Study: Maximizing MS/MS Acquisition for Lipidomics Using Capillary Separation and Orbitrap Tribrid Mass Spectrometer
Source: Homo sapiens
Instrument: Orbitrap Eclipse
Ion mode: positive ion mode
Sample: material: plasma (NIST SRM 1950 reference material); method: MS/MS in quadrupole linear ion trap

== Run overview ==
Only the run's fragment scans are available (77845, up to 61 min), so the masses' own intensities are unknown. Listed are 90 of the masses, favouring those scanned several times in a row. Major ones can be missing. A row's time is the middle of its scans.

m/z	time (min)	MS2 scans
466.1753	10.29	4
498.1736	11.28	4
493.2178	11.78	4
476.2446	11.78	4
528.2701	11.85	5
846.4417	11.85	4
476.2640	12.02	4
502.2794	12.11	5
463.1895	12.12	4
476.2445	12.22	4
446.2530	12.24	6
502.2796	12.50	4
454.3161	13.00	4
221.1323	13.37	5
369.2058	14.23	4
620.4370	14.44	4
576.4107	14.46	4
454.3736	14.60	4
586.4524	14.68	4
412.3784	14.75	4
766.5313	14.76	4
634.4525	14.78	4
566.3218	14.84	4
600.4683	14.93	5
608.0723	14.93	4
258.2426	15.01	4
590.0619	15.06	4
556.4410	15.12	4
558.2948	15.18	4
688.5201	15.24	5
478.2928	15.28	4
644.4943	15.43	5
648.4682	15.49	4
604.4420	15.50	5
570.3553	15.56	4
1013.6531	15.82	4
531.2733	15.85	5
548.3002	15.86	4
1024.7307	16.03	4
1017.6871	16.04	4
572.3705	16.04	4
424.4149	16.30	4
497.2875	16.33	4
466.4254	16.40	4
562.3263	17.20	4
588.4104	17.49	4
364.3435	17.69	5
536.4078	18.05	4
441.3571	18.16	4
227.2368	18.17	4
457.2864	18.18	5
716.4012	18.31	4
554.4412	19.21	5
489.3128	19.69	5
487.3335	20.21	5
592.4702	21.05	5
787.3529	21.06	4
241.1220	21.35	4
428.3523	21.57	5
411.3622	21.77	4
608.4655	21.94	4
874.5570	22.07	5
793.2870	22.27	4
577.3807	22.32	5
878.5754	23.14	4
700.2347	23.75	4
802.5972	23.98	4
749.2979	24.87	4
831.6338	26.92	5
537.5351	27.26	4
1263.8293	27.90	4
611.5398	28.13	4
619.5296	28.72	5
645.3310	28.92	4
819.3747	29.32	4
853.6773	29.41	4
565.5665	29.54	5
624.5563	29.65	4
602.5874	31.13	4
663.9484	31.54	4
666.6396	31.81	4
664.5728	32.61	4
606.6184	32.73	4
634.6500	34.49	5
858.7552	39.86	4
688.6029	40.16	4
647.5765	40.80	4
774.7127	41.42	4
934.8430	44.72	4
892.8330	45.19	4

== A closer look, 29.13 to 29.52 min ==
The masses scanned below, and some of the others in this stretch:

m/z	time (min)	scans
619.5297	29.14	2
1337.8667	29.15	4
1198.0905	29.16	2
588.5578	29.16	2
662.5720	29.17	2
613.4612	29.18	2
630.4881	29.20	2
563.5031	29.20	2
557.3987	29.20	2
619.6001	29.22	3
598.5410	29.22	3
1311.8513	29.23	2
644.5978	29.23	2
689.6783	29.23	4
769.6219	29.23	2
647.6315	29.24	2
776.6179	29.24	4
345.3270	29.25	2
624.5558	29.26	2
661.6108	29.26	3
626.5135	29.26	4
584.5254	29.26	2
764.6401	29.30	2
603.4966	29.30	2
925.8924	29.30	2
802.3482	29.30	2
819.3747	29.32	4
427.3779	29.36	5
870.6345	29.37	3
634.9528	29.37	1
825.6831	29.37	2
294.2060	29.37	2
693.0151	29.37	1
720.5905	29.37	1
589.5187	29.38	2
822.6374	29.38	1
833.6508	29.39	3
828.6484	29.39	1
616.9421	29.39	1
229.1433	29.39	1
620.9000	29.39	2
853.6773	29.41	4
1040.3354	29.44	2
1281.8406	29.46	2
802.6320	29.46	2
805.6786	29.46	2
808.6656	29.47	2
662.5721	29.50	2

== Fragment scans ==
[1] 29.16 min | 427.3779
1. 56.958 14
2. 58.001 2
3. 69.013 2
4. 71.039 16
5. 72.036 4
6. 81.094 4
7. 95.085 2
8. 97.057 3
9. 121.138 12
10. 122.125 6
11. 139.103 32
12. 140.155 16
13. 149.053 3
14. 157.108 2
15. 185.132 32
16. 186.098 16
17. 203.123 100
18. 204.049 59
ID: Ion formula C26H51O4+; adduct and structure open. A better scan would help confirm this. Much of the strong signal is not assigned to this ion.

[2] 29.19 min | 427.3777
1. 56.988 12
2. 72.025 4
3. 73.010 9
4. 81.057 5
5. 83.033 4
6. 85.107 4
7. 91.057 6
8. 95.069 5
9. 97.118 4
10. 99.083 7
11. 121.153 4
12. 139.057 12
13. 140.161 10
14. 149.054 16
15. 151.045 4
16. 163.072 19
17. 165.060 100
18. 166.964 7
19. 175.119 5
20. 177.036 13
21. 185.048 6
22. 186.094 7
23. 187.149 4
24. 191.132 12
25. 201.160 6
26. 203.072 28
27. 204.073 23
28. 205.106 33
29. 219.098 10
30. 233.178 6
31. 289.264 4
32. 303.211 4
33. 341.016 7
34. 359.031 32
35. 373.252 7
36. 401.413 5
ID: Ion formula C26H51O4+; adduct and structure open. A better scan would help confirm this. Much of the strong signal is not assigned to this ion.

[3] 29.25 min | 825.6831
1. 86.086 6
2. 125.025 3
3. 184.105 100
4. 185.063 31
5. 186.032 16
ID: Best ion formula, uncertain: C48H94N2O6P+. A better scan would help confirm this. Much of the strong signal is not assigned to this ion.

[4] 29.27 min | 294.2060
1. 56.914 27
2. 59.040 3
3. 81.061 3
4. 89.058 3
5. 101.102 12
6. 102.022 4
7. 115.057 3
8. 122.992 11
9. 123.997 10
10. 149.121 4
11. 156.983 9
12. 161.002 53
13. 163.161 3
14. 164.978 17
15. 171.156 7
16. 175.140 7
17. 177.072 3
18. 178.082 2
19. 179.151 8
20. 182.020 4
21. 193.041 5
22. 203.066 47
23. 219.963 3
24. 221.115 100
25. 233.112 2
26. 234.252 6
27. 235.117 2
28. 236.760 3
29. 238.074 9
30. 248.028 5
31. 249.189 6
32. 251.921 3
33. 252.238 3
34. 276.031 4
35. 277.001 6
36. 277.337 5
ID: Best ion formula, uncertain: C17H28NO3+. A better scan would help confirm this. Much of the strong signal is not assigned to this ion.

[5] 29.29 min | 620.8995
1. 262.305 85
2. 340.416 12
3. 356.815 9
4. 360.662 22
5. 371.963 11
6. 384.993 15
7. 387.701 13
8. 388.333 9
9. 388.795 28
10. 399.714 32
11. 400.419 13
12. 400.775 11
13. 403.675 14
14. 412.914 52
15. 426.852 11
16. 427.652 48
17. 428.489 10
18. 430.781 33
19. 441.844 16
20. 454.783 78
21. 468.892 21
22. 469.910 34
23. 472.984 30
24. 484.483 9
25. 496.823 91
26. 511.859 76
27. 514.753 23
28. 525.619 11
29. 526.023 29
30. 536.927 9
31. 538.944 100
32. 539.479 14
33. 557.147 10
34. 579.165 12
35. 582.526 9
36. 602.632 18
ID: Reads as inorganic or metal-containing ion. Confidence 0.65.

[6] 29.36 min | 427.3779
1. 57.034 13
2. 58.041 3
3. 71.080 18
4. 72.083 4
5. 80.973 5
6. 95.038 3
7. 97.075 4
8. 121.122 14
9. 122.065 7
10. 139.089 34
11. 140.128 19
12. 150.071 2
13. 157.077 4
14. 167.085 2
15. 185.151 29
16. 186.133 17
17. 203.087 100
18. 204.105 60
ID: Best ion formula, uncertain: C26H51O4+. A better scan would help confirm this. Much of the strong signal is not assigned to this ion.

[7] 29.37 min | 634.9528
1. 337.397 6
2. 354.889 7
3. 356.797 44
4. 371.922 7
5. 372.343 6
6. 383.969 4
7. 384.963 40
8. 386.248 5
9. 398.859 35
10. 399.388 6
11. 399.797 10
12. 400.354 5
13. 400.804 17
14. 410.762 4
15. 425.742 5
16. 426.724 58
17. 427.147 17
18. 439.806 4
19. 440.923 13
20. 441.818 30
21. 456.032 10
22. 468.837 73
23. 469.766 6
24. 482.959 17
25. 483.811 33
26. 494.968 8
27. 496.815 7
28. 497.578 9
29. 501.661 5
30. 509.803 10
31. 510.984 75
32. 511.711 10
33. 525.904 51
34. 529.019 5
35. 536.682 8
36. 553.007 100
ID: Reads as inorganic or metal-containing ion. Confidence 0.65.

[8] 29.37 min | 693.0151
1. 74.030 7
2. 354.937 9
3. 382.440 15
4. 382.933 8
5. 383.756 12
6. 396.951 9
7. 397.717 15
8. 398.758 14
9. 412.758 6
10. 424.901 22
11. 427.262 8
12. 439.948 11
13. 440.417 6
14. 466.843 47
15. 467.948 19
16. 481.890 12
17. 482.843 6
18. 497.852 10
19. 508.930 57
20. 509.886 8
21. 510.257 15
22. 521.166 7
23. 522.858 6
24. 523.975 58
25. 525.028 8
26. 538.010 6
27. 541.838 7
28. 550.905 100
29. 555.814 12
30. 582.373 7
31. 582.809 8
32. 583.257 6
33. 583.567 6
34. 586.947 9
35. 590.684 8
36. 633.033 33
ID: Reads as inorganic or metal-containing ion. Confidence 0.65.

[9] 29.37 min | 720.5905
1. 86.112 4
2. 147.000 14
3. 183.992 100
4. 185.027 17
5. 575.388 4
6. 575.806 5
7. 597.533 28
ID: Best ion formula, uncertain: C40H83NO7P+.

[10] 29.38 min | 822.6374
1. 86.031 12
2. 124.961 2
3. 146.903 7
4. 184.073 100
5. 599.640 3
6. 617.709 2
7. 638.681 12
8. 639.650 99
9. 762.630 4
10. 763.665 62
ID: ether phosphatidylcholine; PC O-40:5; C48H88NO7P; [M+H]+. Only the total of carbons and double bonds is known.
Peak formulas, by exact mass:
184.073 = C5H15NO4P+

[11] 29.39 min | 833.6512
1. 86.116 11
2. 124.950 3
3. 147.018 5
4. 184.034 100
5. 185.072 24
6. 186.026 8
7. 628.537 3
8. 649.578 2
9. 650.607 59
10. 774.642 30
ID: Best ion formula, uncertain: C47H91N2NaO6P+. A better scan would help confirm this.

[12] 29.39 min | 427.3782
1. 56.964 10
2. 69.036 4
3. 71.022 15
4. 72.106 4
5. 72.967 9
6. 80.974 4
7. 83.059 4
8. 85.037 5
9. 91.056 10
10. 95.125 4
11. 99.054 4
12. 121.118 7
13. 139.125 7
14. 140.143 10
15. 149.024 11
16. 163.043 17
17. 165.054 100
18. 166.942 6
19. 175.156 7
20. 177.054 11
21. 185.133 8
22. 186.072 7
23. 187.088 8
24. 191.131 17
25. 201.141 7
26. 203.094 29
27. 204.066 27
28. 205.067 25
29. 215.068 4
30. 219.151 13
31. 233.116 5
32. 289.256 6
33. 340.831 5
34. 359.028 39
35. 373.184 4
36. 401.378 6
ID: Ion formula C26H51O4+; adduct and structure open. A better scan would help confirm this. Much of the strong signal is not assigned to this ion.

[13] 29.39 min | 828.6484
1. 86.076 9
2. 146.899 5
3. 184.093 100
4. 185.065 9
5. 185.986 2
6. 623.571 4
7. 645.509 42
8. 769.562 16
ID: Best ion formula, uncertain: C47H91NO8P+. A better scan would help confirm this.

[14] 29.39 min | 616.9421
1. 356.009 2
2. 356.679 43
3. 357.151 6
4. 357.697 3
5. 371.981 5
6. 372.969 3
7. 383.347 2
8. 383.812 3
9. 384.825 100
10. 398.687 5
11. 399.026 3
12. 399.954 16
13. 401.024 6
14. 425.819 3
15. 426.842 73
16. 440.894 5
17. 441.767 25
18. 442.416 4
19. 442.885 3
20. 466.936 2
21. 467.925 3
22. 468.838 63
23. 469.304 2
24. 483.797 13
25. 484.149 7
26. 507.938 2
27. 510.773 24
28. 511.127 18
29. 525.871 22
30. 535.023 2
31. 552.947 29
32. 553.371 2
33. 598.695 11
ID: Reads as inorganic or metal-containing ion. Confidence 0.65.

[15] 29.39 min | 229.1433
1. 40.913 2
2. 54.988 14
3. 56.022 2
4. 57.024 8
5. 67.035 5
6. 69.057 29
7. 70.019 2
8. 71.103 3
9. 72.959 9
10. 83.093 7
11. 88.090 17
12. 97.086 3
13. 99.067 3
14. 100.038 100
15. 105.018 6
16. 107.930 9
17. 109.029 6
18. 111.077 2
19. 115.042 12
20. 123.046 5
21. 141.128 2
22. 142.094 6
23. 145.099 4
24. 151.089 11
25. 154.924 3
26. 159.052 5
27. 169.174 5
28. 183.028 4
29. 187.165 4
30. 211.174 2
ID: Best ion formula, uncertain: C12H21O4+. A better scan would help confirm this. Much of the strong signal is not assigned to this ion.

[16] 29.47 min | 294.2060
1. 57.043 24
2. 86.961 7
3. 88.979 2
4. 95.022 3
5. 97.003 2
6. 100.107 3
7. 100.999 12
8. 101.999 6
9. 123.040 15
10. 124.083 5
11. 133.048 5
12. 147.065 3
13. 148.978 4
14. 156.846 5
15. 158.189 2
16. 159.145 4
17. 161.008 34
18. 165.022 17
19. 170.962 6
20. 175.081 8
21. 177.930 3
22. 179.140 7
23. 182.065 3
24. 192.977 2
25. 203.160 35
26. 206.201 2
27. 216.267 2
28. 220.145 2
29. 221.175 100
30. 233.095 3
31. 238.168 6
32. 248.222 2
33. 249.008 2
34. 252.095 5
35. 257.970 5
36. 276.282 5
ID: Best ion formula, uncertain: C17H28NO3+. A better scan would help confirm this. Much of the strong signal is not assigned to this ion.

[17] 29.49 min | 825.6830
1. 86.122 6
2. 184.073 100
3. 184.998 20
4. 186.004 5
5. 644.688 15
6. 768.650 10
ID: Best ion formula, uncertain: C48H94N2O6P+. Confidence 0.69.
Peak formulas, by exact mass:
184.073 = C5H15NO4P+

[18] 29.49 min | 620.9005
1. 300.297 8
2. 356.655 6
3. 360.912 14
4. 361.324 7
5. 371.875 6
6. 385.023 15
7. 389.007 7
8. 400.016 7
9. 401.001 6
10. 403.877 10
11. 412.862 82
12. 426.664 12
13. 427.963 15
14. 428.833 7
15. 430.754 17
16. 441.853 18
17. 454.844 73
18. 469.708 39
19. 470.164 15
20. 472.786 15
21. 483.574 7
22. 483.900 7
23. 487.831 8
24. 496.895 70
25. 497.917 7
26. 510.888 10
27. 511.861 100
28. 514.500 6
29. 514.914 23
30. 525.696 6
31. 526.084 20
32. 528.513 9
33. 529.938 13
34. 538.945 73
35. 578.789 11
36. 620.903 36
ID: Reads as inorganic or metal-containing ion. Confidence 0.65.

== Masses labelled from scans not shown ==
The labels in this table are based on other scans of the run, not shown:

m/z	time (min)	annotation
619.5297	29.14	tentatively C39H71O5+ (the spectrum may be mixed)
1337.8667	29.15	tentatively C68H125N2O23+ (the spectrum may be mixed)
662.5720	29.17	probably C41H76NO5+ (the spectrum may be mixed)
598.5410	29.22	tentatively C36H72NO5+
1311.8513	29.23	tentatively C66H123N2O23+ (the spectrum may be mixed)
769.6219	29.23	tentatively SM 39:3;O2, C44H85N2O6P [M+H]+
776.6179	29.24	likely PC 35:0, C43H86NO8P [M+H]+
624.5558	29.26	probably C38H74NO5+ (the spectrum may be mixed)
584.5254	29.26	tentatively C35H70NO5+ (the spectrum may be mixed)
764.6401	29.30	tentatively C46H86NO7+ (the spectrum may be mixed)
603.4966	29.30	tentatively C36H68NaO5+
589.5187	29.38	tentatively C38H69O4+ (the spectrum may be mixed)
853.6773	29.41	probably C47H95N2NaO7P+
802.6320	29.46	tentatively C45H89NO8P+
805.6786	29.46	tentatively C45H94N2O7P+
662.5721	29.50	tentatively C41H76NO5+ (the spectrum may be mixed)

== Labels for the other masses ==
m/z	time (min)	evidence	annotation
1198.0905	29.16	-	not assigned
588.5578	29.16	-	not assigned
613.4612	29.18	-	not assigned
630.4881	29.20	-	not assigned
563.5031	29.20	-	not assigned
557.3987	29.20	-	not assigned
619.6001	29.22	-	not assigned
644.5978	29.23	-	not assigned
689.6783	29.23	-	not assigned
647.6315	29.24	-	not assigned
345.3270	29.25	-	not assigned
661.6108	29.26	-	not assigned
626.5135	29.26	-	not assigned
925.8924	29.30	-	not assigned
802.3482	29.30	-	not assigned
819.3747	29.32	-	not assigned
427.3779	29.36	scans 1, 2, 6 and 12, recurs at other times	probably C26H51O4+ (the spectrum may be mixed) (perhaps background, or a peak's tail)
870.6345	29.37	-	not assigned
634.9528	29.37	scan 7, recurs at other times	probably an inorganic or metal-containing ion (perhaps background, or a peak's tail)
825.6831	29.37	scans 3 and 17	tentatively C48H94N2O6P+ (the spectrum may be mixed)
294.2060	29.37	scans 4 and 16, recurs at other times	tentatively C17H28NO3+ (the spectrum may be mixed) (perhaps background, or a peak's tail)
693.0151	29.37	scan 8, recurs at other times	probably an inorganic or metal-containing ion (perhaps background, or a peak's tail)
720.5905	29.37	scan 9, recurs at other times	tentatively C40H83NO7P+ (perhaps background, or a peak's tail)
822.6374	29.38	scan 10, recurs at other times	PC O-40:5, C48H88NO7P [M+H]+ (perhaps background, or a peak's tail)
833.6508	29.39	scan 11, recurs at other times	tentatively C47H91N2NaO6P+ (perhaps background, or a peak's tail)
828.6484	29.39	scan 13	tentatively C47H91NO8P+
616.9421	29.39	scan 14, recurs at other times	probably an inorganic or metal-containing ion (perhaps background, or a peak's tail)
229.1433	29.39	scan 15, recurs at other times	tentatively C12H21O4+ (the spectrum may be mixed) (perhaps background, or a peak's tail)
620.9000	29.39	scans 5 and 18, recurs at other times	probably an inorganic or metal-containing ion (perhaps background, or a peak's tail)
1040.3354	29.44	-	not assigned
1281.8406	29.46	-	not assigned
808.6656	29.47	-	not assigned